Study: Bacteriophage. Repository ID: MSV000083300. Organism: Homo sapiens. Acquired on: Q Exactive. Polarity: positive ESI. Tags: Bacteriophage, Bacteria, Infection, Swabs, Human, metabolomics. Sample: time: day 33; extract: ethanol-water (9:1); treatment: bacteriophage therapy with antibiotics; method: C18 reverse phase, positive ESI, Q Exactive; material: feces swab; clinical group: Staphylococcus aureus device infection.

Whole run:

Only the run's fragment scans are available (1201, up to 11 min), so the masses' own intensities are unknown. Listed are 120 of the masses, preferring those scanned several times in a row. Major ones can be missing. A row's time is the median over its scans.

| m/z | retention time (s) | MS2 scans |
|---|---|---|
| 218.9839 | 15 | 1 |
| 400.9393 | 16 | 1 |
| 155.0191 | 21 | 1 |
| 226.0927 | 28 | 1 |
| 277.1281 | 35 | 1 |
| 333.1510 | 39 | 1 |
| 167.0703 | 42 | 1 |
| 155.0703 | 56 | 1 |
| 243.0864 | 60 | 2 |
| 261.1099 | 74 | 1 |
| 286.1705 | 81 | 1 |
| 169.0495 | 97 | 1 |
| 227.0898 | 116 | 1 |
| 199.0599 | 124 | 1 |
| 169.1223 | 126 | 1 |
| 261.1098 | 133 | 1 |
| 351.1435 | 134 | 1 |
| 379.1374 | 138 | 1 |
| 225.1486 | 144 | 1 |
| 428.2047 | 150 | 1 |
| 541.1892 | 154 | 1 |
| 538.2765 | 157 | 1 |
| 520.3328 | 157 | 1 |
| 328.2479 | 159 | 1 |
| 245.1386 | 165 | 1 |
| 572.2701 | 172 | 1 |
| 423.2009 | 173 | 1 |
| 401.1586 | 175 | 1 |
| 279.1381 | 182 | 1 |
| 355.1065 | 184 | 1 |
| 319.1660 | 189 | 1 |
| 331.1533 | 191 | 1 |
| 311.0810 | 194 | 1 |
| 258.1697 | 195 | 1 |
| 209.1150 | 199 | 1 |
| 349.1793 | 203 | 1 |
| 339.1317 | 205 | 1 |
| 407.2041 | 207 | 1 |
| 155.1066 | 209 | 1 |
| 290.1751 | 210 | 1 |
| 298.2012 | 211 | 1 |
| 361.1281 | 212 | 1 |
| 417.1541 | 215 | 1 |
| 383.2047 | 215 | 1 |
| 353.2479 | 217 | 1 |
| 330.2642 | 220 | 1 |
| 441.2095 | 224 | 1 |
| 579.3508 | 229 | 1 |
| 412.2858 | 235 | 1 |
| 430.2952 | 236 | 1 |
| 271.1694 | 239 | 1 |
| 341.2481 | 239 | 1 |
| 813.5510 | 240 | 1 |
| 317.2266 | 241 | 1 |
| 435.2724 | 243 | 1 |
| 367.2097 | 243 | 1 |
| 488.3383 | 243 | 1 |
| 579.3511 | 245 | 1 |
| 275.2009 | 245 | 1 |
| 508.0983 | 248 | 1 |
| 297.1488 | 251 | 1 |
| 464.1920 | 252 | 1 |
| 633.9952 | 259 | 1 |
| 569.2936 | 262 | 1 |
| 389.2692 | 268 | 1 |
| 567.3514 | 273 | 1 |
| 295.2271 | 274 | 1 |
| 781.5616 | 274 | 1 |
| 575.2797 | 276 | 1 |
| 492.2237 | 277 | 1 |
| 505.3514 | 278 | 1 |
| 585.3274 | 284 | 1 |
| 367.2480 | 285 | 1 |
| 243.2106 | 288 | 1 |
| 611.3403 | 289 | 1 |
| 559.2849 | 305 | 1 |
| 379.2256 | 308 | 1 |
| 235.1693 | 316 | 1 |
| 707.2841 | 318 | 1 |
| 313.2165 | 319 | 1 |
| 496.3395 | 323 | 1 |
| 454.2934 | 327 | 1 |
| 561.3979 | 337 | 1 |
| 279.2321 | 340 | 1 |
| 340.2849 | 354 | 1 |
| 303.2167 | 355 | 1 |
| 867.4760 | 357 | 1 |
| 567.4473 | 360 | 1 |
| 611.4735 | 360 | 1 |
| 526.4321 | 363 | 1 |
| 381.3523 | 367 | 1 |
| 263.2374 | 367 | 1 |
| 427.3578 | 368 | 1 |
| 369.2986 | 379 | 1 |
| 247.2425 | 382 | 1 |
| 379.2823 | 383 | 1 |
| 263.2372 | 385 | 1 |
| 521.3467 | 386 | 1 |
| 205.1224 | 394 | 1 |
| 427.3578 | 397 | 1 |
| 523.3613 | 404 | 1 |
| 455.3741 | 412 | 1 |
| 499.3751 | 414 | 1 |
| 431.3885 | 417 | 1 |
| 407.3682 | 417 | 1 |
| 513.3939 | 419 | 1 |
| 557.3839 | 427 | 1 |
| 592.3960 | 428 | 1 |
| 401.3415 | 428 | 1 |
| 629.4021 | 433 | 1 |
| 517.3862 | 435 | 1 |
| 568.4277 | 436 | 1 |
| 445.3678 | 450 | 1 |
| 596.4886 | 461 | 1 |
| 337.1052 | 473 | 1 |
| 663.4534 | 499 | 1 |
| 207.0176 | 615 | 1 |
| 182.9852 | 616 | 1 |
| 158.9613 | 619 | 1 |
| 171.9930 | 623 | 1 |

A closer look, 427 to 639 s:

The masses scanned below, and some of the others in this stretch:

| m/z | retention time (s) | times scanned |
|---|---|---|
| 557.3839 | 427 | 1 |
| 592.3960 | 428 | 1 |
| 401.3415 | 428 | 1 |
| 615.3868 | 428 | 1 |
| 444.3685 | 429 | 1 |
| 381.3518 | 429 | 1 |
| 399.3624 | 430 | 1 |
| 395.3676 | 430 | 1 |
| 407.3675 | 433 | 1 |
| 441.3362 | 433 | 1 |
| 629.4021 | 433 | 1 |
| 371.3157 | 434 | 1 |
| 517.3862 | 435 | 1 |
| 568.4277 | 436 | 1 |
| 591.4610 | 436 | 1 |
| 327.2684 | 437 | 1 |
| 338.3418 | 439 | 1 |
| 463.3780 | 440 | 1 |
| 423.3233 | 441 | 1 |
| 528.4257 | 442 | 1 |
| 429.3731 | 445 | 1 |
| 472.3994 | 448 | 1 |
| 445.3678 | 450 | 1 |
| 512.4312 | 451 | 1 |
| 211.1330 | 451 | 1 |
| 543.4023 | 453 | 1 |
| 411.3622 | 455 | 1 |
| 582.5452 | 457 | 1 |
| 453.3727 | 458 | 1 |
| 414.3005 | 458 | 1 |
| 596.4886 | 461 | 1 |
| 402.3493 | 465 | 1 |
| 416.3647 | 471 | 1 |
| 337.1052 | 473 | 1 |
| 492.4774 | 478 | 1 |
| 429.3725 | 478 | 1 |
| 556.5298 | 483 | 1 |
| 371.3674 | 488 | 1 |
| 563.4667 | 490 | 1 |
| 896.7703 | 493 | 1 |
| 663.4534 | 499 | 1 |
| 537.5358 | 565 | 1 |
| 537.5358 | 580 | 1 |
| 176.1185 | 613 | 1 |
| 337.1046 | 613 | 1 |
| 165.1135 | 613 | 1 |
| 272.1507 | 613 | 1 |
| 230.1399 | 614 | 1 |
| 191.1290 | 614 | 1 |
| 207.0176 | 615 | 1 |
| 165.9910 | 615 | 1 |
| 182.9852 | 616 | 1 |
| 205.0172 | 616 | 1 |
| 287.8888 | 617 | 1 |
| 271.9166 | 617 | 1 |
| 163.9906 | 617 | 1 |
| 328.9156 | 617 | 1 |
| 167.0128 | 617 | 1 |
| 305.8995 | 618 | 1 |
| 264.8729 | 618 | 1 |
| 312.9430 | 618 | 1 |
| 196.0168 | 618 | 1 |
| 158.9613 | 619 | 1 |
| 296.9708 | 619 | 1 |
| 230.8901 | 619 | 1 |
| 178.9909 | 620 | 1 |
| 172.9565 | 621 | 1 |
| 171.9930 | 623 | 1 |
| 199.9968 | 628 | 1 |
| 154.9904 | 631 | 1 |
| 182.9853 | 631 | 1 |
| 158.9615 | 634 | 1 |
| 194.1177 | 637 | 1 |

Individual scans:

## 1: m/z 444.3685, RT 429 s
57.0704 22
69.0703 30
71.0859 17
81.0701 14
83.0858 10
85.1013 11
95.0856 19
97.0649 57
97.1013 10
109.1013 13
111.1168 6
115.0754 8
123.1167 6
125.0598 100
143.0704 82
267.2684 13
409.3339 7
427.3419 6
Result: C25H50NO5+; most likely C25H46O5 as [M+NH4]+. No structure assigned. Likely class: Fatty Acyls.
Peak formulas, by exact mass: 57.0704 C4H9+ | 69.0703 C5H9+ | 71.0859 C5H11+ | 81.0701 C6H9+ | 83.0858 C6H11+ | 85.1013 C6H13+ | 95.0856 C7H11+ | 97.0649 C6H9O+ | 97.1013 C7H13+ | 109.1013 C8H13+ | 111.1168 C8H15+ | 115.0754 C6H11O2+ | 123.1167 C9H15+ | 125.0598 C7H9O2+ | 143.0704 C7H11O3+ | 267.2684 C18H35O+ | 427.3419 C25H47O5+ loss of NH3

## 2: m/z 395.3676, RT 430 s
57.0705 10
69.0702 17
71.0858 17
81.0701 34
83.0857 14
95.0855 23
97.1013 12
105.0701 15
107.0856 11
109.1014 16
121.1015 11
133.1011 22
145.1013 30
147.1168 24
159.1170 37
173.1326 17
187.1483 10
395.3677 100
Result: The ion is C29H47+. Likely class: Steroids and steroid derivatives.
Peak formulas, by exact mass: 57.0705 C4H9+ | 69.0702 C5H9+ | 71.0858 C5H11+ | 81.0701 C6H9+ | 83.0857 C6H11+ | 95.0855 C7H11+ | 97.1013 C7H13+ | 105.0701 C8H9+ | 107.0856 C8H11+ | 109.1014 C8H13+ | 121.1015 C9H13+ | 133.1011 C10H13+ | 145.1013 C11H13+ | 147.1168 C11H15+ | 159.1170 C12H15+ | 173.1326 C13H17+ | 187.1483 C14H19+ | 395.3677 C29H47+ (precursor)

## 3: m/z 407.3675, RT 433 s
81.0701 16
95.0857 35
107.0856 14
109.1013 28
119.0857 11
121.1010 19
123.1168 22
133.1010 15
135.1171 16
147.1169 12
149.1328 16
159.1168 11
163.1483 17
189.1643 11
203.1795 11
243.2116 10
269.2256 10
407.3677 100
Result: The ion is C30H47+.
Peak formulas, by exact mass: 81.0701 C6H9+ | 95.0857 C7H11+ | 107.0856 C8H11+ | 109.1013 C8H13+ | 119.0857 C9H11+ | 121.1010 C9H13+ | 123.1168 C9H15+ | 133.1010 C10H13+ | 135.1171 C10H15+ | 147.1169 C11H15+ | 149.1328 C11H17+ | 159.1168 C12H15+ | 163.1483 C12H19+ | 189.1643 C14H21+ | 203.1795 C15H23+ | 243.2116 C18H27+ | 407.3677 C30H47+ (precursor)

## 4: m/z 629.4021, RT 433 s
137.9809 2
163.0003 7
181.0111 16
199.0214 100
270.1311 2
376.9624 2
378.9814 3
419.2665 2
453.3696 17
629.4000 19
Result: C35H58NaO8+; most likely C35H58O8 as [M+Na]+. No structure assigned.
Possible structures for C35H58O8 [M+Na]+ (probability): Cc1c(C)c2c(c(C)c1OC1OC(C(=O)O)C(O)C(O)C1O)CCC(C)(CCCC(C)CCCC(C)CCCC(C)C)O2 (in silico) 0.14 | something else 0.86
Peak formulas, by exact mass: 163.0003 C6H4NaO4+ | 181.0111 C6H6NaO5+ | 199.0214 C6H8NaO6+ | 453.3696 C29H50NaO2+ | 629.4000 C35H58NaO8+ (precursor)

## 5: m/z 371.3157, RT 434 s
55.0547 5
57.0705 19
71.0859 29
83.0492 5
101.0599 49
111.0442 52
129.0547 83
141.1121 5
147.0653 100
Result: Neutral formula C22H42O4 ([M+H]+); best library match Di(2-ethylhexyl) adipate, SMILES CCCCC(CC)COC(=O)CCCCC(=O)OCC(CC)CCCC. Compound class: Fatty Acyls.
Peak formulas, by exact mass: 55.0547 C4H7+ | 57.0705 C4H9+ from *CCCC | 71.0859 C5H11+ | 83.0492 C5H7O+ | 101.0599 C5H9O2+ | 111.0442 C6H7O2+ | 129.0547 C6H9O3+ | 147.0653 C6H11O4+

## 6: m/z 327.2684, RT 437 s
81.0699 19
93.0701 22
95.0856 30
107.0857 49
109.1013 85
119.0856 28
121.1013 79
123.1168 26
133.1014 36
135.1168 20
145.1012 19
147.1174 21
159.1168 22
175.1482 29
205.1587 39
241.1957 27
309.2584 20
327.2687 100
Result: The ion is C23H35O+.
Peak formulas, by exact mass: 81.0699 C6H9+ | 93.0701 C7H9+ | 95.0856 C7H11+ | 107.0857 C8H11+ | 109.1013 C8H13+ | 119.0856 C9H11+ | 121.1013 C9H13+ | 123.1168 C9H15+ | 133.1014 C10H13+ | 135.1168 C10H15+ | 145.1012 C11H13+ | 147.1174 C11H15+ | 159.1168 C12H15+ | 175.1482 C13H19+ | 205.1587 C14H21O+ | 241.1957 C18H25+ loss of C5H10O | 309.2584 C23H33+ loss of H2O | 327.2687 C23H35O+ (precursor)

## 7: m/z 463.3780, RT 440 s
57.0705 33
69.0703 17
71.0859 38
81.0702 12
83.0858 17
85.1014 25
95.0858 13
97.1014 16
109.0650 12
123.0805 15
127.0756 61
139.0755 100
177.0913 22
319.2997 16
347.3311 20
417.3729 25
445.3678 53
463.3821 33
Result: The ion is C29H51O4+.
Peak formulas, by exact mass: 57.0705 C4H9+ | 69.0703 C5H9+ | 71.0859 C5H11+ | 81.0702 C6H9+ | 83.0858 C6H11+ | 85.1014 C6H13+ | 95.0858 C7H11+ | 97.1014 C7H13+ | 109.0650 C7H9O+ | 123.0805 C8H11O+ | 127.0756 C7H11O2+ | 139.0755 C8H11O2+ | 177.0913 C11H13O2+ | 319.2997 C22H39O+ | 347.3311 C24H43O+ | 417.3729 C28H49O2+ loss of CH2O2 | 445.3678 C29H49O3+ loss of H2O | 463.3821 C29H51O4+ (precursor)

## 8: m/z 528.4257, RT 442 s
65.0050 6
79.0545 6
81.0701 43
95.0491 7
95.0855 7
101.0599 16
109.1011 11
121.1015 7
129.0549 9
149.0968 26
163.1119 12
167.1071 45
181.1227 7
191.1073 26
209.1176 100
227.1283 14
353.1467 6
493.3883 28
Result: C30H58NO6+; most likely C30H54O6 as [M+NH4]+. No structure assigned.
Peak formulas, by exact mass: 79.0545 C6H7+ | 81.0701 C6H9+ | 95.0491 C6H7O+ | 95.0855 C7H11+ | 101.0599 C5H9O2+ | 109.1011 C8H13+ | 121.1015 C9H13+ | 129.0549 C6H9O3+ | 149.0968 C10H13O+ | 163.1119 C11H15O+ | 167.1071 C10H15O2+ | 181.1227 C11H17O2+ | 191.1073 C12H15O2+ | 209.1176 C12H17O3+ | 227.1283 C12H19O4+ | 493.3883 C30H53O5+ loss of H2O + NH3

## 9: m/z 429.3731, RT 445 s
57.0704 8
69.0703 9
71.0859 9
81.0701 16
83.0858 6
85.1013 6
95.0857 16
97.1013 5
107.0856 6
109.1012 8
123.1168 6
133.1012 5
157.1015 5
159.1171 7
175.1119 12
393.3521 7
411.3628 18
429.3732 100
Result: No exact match. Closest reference: cholestan-6-oxo-3,5-diol (LMST01010126), CC(C)CCCC(C)C1CCC2C3CC(=O)C4(O)CC(O)CCC4(C)C3CCC12C ([M+H-H2O]+ 401.3414), shifted by +28.0313 (+C2H4). Ion formula C29H49O2+. Treat the relationship as a lead only.
Peak formulas, by exact mass: 57.0704 C4H9+ | 69.0703 C5H9+ | 71.0859 C5H11+ | 81.0701 C6H9+ | 83.0858 C6H11+ | 85.1013 C6H13+ | 95.0857 C7H11+ | 97.1013 C7H13+ | 107.0856 C8H11+ | 109.1012 C8H13+ | 123.1168 C9H15+ | 133.1012 C10H13+ | 157.1015 C12H13+ | 159.1171 C12H15+ | 175.1119 C12H15O+ | 393.3521 C29H45+ loss of 2 H2O | 411.3628 C29H47O+ loss of H2O | 429.3732 C29H49O2+ (precursor)

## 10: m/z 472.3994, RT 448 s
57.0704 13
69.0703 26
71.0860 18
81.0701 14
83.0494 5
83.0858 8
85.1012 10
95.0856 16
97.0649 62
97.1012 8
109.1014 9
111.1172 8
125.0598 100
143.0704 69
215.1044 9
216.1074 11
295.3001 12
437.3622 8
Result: The ion is C27H54NO5+. Likely class: Fatty Acyls.
Peak formulas, by exact mass: 57.0704 C4H9+ | 69.0703 C5H9+ | 71.0860 C5H11+ | 81.0701 C6H9+ | 83.0494 C5H7O+ | 83.0858 C6H11+ | 85.1012 C6H13+ | 95.0856 C7H11+ | 97.0649 C6H9O+ | 97.1012 C7H13+ | 109.1014 C8H13+ | 111.1172 C8H15+ | 125.0598 C7H9O2+ | 143.0704 C7H11O3+ | 295.3001 C20H39O+ | 437.3622 C27H49O4+ loss of H2O + NH3

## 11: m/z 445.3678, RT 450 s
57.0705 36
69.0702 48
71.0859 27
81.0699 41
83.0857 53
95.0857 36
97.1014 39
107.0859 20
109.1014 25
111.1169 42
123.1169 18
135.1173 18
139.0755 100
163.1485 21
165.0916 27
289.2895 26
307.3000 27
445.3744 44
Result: The ion is C29H49O3+.
Peak formulas, by exact mass: 57.0705 C4H9+ | 69.0702 C5H9+ | 71.0859 C5H11+ | 81.0699 C6H9+ | 83.0857 C6H11+ | 95.0857 C7H11+ | 97.1014 C7H13+ | 107.0859 C8H11+ | 109.1014 C8H13+ | 111.1169 C8H15+ | 123.1169 C9H15+ | 135.1173 C10H15+ | 139.0755 C8H11O2+ | 163.1485 C12H19+ | 165.0916 C10H13O2+ | 289.2895 C21H37+ | 307.3000 C21H39O+

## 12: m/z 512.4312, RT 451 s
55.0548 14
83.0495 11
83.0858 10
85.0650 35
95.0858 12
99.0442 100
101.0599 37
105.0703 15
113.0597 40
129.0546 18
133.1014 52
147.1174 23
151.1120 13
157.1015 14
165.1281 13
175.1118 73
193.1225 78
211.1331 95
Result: Best ion formula, uncertain: C30H58NO5+.
Peak formulas, by exact mass: 55.0548 C4H7+ | 83.0495 C5H7O+ | 83.0858 C6H11+ | 85.0650 C5H9O+ | 95.0858 C7H11+ | 99.0442 C5H7O2+ | 101.0599 C5H9O2+ | 105.0703 C8H9+ | 113.0597 C6H9O2+ | 129.0546 C6H9O3+ | 133.1014 C10H13+ | 147.1174 C11H15+ | 151.1120 C10H15O+ | 157.1015 C12H13+ | 165.1281 C11H17O+ | 175.1118 C12H15O+ | 193.1225 C12H17O2+ | 211.1331 C12H19O3+

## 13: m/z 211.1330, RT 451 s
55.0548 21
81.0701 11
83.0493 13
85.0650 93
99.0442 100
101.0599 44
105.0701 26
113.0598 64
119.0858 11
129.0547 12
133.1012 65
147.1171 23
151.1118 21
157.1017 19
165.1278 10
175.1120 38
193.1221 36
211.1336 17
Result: The ion is C12H19O3+.
Peak formulas, by exact mass: 55.0548 C4H7+ | 81.0701 C6H9+ | 83.0493 C5H7O+ | 85.0650 C5H9O+ | 99.0442 C5H7O2+ | 101.0599 C5H9O2+ | 105.0701 C8H9+ | 113.0598 C6H9O2+ loss of C6H10O | 119.0858 C9H11+ loss of C3H8O3 | 129.0547 C6H9O3+ loss of C6H10 | 133.1012 C10H13+ loss of C2H6O3 | 147.1171 C11H15+ loss of CH2O2 + H2O | 151.1118 C10H15O+ loss of C2H4O2 | 157.1017 C12H13+ loss of 3 H2O | 165.1278 C11H17O+ loss of CH2O2 | 175.1120 C12H15O+ loss of 2 H2O | 193.1221 C12H17O2+ loss of H2O | 211.1336 C12H19O3+ (precursor)

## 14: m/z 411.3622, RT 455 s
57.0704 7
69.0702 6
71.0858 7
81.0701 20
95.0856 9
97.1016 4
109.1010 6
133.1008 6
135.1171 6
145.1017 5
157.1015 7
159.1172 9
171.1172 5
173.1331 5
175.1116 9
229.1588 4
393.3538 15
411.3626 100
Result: The ion is C29H47O+.
Peak formulas, by exact mass: 57.0704 C4H9+ | 69.0702 C5H9+ | 71.0858 C5H11+ | 81.0701 C6H9+ | 95.0856 C7H11+ | 97.1016 C7H13+ | 109.1010 C8H13+ | 133.1008 C10H13+ | 135.1171 C10H15+ | 145.1017 C11H13+ | 157.1015 C12H13+ | 159.1172 C12H15+ | 171.1172 C13H15+ | 173.1331 C13H17+ | 175.1116 C12H15O+ | 229.1588 C16H21O+ | 411.3626 C29H47O+ (precursor)

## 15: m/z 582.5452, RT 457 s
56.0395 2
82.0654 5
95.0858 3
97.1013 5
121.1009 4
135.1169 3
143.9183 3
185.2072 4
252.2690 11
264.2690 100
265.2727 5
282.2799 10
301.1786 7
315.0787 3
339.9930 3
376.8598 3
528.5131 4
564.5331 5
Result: [M+H]+ of Cer 36:1;O3, C36H71NO4.
Peak formulas, by exact mass: 82.0654 C5H8N+ | 97.1013 C7H13+ | 252.2690 C17H34N+ | 264.2690 C18H34N+ | 282.2799 C18H36NO+ | 528.5131 C36H66NO+ loss of 3 H2O

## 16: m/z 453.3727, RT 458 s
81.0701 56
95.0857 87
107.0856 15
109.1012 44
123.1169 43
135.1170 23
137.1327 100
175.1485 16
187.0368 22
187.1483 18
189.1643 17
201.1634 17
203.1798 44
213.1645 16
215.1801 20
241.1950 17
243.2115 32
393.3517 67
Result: The ion is C31H49O2+.
Peak formulas, by exact mass: 81.0701 C6H9+ | 95.0857 C7H11+ | 107.0856 C8H11+ | 109.1012 C8H13+ | 123.1169 C9H15+ | 135.1170 C10H15+ | 137.1327 C10H17+ | 175.1485 C13H19+ | 187.1483 C14H19+ | 189.1643 C14H21+ | 201.1634 C15H21+ | 203.1798 C15H23+ | 213.1645 C16H21+ | 215.1801 C16H23+ | 241.1950 C18H25+ | 243.2115 C18H27+ | 393.3517 C29H45+ loss of C2H4O2

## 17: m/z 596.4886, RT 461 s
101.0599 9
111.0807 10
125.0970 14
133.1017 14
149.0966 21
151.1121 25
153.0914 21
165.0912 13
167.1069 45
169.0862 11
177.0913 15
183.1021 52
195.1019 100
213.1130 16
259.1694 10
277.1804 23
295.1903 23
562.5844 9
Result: C35H66NO6+; most likely C35H62O6 as [M+NH4]+. No structure assigned.
Peak formulas, by exact mass: 101.0599 C5H9O2+ | 111.0807 C7H11O+ | 125.0970 C8H13O+ | 133.1017 C10H13+ | 149.0966 C10H13O+ | 151.1121 C10H15O+ | 153.0914 C9H13O2+ | 165.0912 C10H13O2+ | 167.1069 C10H15O2+ | 169.0862 C9H13O3+ | 177.0913 C11H13O2+ | 183.1021 C10H15O3+ | 195.1019 C11H15O3+ | 213.1130 C11H17O4+ | 259.1694 C17H23O2+ | 277.1804 C17H25O3+ | 295.1903 C17H27O4+

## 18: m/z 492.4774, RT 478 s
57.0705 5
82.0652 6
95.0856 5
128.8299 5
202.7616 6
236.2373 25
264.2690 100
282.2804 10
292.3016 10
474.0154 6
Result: Level 3: Cer 18:1;O2/14:0 | C32H63NO3 | [M+H-H2O]+.
Peak formulas, by exact mass: 57.0705 C4H9+ | 82.0652 C5H8N+ | 95.0856 C7H11+ | 236.2373 C16H30N+ | 264.2690 C18H34N+ | 282.2804 C18H36NO+

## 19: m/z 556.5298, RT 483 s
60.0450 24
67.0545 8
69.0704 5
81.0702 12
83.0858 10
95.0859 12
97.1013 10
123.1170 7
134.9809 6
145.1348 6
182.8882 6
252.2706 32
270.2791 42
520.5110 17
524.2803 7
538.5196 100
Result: C34H70NO4+; most likely C34H69NO4 as [M+H]+. No structure assigned.
Peak formulas, by exact mass: 60.0450 C2H6NO+ | 67.0545 C5H7+ | 69.0704 C5H9+ | 81.0702 C6H9+ | 83.0858 C6H11+ | 95.0859 C7H11+ | 97.1013 C7H13+ | 123.1170 C9H15+ | 270.2791 C17H36NO+ | 520.5110 C34H66NO2+ loss of 2 H2O | 538.5196 C34H68NO3+ loss of H2O

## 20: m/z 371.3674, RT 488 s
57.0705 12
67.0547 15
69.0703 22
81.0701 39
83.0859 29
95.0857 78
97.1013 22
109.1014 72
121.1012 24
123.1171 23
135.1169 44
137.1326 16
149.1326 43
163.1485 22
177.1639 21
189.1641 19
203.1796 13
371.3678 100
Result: The ion is C27H47+. Likely class: Steroids and steroid derivatives.
Peak formulas, by exact mass: 57.0705 C4H9+ | 67.0547 C5H7+ | 69.0703 C5H9+ | 81.0701 C6H9+ | 83.0859 C6H11+ | 95.0857 C7H11+ | 97.1013 C7H13+ | 109.1014 C8H13+ | 121.1012 C9H13+ | 123.1171 C9H15+ | 135.1169 C10H15+ | 137.1326 C10H17+ | 149.1326 C11H17+ | 163.1485 C12H19+ | 177.1639 C13H21+ | 189.1641 C14H21+ | 203.1796 C15H23+ | 371.3678 C27H47+ (precursor)

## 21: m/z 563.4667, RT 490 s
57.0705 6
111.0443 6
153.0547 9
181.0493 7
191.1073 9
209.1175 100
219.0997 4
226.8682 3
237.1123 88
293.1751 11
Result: The ion is C35H63O5+.
Peak formulas, by exact mass: 57.0705 C4H9+ | 111.0443 C6H7O2+ | 153.0547 C8H9O3+ | 181.0493 C9H9O4+ | 191.1073 C12H15O2+ | 209.1175 C12H17O3+ | 237.1123 C13H17O4+ | 293.1751 C17H25O4+

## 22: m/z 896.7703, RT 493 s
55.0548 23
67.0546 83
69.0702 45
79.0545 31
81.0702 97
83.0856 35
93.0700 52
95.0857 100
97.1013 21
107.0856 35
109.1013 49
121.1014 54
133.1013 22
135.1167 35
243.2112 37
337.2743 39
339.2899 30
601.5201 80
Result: triacylglycerol; TG 54:6; C57H98O6; [M+NH4]+.
Peak formulas, by exact mass: 55.0548 C4H7+ | 67.0546 C5H7+ | 69.0702 C5H9+ | 79.0545 C6H7+ | 81.0702 C6H9+ | 83.0856 C6H11+ | 93.0700 C7H9+ | 95.0857 C7H11+ | 97.1013 C7H13+ | 107.0856 C8H11+ | 109.1013 C8H13+ | 121.1014 C9H13+ | 133.1013 C10H13+ | 135.1167 C10H15+ | 243.2112 C18H27+ | 337.2743 C21H37O3+ | 339.2899 C21H39O3+ | 601.5201 C39H69O4+

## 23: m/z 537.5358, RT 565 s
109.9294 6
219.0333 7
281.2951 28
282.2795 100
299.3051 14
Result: C34H69N2O2+; most likely C34H68N2O2 as [M+H]+. No structure assigned. Likely class: Fatty Acyls.
Possible structures for C34H68N2O2 [M+H]+ (probability): N-[2-(hexadecanoylamino)ethyl]hexadecanamide, CCCCCCCCCCCCCCCC(=O)NCCNC(=O)CCCCCCCCCCCCCCC 0.43 | 2-hexyl-N-[2-(2-hexyldecanoylamino)ethyl]decanamide, CCCCCCCCC(CCCCCC)C(=O)NCCNC(=O)C(CCCCCC)CCCCCCCC 0.13 | 2-pentyl-N-[2-(2-pentylundecanoylamino)ethyl]undecanamide, CCCCCCCCCC(CCCCC)C(=O)NCCNC(=O)C(CCCCC)CCCCCCCCC 0.04 | something else 0.40
Peak formulas, by exact mass: 281.2951 C18H37N2+ | 282.2795 C18H36NO+ | 299.3051 C18H39N2O+

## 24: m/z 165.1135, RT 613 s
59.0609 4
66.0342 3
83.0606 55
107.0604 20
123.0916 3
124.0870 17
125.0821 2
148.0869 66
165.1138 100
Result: The ion is C8H13N4+.
Peak formulas, by exact mass: 59.0609 C2H7N2+ | 66.0342 C4H4N+ loss of C4H9N3 | 83.0606 C4H7N2+ loss of C4H6N2 | 107.0604 C6H7N2+ loss of C2H6N2 | 123.0916 C7H11N2+ loss of CH2N2 | 124.0870 C6H10N3+ loss of C2H3N | 148.0869 C8H10N3+ loss of NH3 | 165.1138 C8H13N4+ (precursor)

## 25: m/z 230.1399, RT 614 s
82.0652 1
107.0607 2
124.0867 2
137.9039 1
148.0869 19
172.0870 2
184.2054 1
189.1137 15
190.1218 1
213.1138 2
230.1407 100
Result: The ion is C12H16N5+. Likely class: Diazines.
Peak formulas, by exact mass: 107.0607 C6H7N2+ | 124.0867 C6H10N3+ | 148.0869 C8H10N3+ loss of C4H6N2 | 172.0870 C10H10N3+ loss of C2H6N2 | 189.1137 C10H13N4+ loss of C2H3N | 213.1138 C12H13N4+ loss of NH3 | 230.1407 C12H16N5+ (precursor)

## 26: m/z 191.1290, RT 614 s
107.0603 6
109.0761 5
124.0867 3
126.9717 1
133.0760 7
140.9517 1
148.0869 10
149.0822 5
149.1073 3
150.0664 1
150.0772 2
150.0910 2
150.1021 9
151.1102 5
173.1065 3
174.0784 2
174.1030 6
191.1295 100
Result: The ion is C10H15N4+.
Peak formulas, by exact mass: 107.0603 C6H7N2+ loss of C4H8N2 | 109.0761 C6H9N2+ loss of C4H6N2 | 124.0867 C6H10N3+ loss of C4H5N | 133.0760 C8H9N2+ loss of C2H6N2 | 148.0869 C8H10N3+ loss of C2H5N | 149.0822 C7H9N4+ loss of C3H6 | 149.1073 C9H13N2+ loss of CH2N2 | 150.0910 C7H10N4+• | 150.1021 C8H12N3+ loss of C2H3N | 151.1102 C8H13N3+• | 174.1030 C10H12N3+ loss of NH3 | 191.1295 C10H15N4+ (precursor)

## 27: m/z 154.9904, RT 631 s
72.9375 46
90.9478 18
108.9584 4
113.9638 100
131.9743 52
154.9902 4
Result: Reads as inorganic or metal-containing ion.

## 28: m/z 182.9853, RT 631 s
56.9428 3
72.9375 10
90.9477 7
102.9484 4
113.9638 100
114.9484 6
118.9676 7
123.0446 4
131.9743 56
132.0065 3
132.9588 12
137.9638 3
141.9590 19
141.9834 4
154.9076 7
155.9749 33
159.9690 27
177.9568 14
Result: Reads as inorganic or metal-containing ion.

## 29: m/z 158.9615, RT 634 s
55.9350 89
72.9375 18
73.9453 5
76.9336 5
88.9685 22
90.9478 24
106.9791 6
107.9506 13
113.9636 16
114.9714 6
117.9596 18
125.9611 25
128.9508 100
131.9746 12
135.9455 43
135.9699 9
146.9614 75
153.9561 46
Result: Reads as salt cluster ion.

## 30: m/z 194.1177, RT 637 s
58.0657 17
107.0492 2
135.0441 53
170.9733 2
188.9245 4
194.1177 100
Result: [M]+ of C11H16NO2; a weak lead is (4-carboxyphenyl)methyl-trimethylazanium, C[N+](C)(C)Cc1ccc(C(=O)O)cc1 or something close to it.
Possible structures for C11H16NO2 [M]+ (probability): (4-carboxyphenyl)methyl-trimethylazanium, C[N+](C)(C)Cc1ccc(C(=O)O)cc1 0.35 | (3-carboxyphenyl)methyl-trimethylazanium, C[N+](C)(C)Cc1cccc(C(=O)O)c1 0.06 | something else 0.59
Peak formulas, by exact mass: 58.0657 C3H8N+ | 107.0492 C7H7O+ loss of C4H9NO | 135.0441 C8H7O2+ loss of C3H9N | 194.1177 C11H16NO2+ (precursor)

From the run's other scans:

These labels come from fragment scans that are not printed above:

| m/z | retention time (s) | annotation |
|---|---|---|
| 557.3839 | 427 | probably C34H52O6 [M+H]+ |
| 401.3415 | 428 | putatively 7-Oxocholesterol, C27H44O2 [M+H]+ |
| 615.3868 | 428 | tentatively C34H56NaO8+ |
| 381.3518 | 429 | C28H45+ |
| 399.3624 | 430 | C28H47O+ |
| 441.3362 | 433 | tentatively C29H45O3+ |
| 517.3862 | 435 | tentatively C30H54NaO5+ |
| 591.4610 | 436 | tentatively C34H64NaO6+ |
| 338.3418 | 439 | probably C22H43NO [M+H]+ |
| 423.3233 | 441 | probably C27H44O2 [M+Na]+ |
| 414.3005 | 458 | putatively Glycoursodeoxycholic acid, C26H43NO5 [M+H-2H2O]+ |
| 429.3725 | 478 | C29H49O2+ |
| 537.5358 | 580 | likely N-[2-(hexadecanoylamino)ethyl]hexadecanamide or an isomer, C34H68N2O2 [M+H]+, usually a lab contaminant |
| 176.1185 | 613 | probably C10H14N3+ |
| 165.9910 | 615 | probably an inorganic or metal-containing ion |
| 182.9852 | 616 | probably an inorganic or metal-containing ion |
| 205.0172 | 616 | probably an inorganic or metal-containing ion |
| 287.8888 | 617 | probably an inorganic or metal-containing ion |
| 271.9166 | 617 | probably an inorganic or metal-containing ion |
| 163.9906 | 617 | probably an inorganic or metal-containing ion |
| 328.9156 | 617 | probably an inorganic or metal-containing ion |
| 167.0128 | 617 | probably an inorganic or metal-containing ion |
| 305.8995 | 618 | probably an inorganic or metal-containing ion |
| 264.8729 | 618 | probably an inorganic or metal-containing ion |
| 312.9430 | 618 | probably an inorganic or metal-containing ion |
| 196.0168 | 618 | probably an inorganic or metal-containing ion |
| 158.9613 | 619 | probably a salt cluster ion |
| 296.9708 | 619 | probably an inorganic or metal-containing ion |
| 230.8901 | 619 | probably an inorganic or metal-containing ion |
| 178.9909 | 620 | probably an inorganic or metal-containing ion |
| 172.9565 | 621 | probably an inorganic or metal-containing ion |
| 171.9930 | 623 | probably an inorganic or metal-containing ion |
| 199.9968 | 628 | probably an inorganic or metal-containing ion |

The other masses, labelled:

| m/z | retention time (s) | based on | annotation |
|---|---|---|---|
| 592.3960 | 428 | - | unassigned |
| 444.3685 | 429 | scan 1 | probably C25H46O5 [M+NH4]+ |
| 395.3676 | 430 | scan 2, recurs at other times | C29H47+ (perhaps background, or a peak's tail) |
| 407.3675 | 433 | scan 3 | C30H47+ |
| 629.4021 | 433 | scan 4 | probably C35H58O8 [M+Na]+ |
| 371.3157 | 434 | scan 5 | putatively Di(2-ethylhexyl) adipate, C22H42O4 [M+H]+, usually a lab contaminant |
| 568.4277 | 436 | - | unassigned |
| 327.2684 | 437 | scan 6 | C23H35O+ |
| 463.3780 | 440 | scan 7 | C29H51O4+ |
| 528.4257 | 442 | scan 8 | probably C30H54O6 [M+NH4]+ |
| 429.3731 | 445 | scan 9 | C29H49O2+ |
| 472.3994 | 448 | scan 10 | C27H54NO5+ |
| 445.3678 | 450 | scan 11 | C29H49O3+ |
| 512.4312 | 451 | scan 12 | tentatively C30H58NO5+ |
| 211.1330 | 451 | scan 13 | C12H19O3+ |
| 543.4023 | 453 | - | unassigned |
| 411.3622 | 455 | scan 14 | C29H47O+ |
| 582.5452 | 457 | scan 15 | Cer 36:1;O3, C36H71NO4 [M+H]+ |
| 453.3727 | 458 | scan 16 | C31H49O2+ |
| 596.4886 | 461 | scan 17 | probably C35H62O6 [M+NH4]+ |
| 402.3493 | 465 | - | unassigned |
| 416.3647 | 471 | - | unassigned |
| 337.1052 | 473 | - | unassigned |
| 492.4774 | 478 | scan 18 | Cer 18:1;O2/14:0, C32H63NO3 [M+H-H2O]+ |
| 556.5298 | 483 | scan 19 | probably C34H69NO4 [M+H]+ |
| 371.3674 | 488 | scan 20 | C27H47+ |
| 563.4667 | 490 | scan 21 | C35H63O5+ |
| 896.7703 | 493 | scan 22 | TG 54:6, C57H98O6 [M+NH4]+ |
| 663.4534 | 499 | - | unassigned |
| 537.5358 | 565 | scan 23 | probably C34H68N2O2 [M+H]+ |
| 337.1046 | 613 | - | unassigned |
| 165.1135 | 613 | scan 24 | C8H13N4+ |
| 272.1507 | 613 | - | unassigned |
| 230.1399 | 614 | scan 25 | C12H16N5+ |
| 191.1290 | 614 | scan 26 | C10H15N4+ |
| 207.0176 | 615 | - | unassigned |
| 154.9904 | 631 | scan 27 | probably an inorganic or metal-containing ion |
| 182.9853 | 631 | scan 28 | probably an inorganic or metal-containing ion |
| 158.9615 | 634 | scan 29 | probably a salt cluster ion |
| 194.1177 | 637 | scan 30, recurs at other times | tentatively (4-carboxyphenyl)methyl-trimethylazanium or an isomer, C11H16NO2 [M]+, usually a lab contaminant (perhaps background, or a peak's tail) |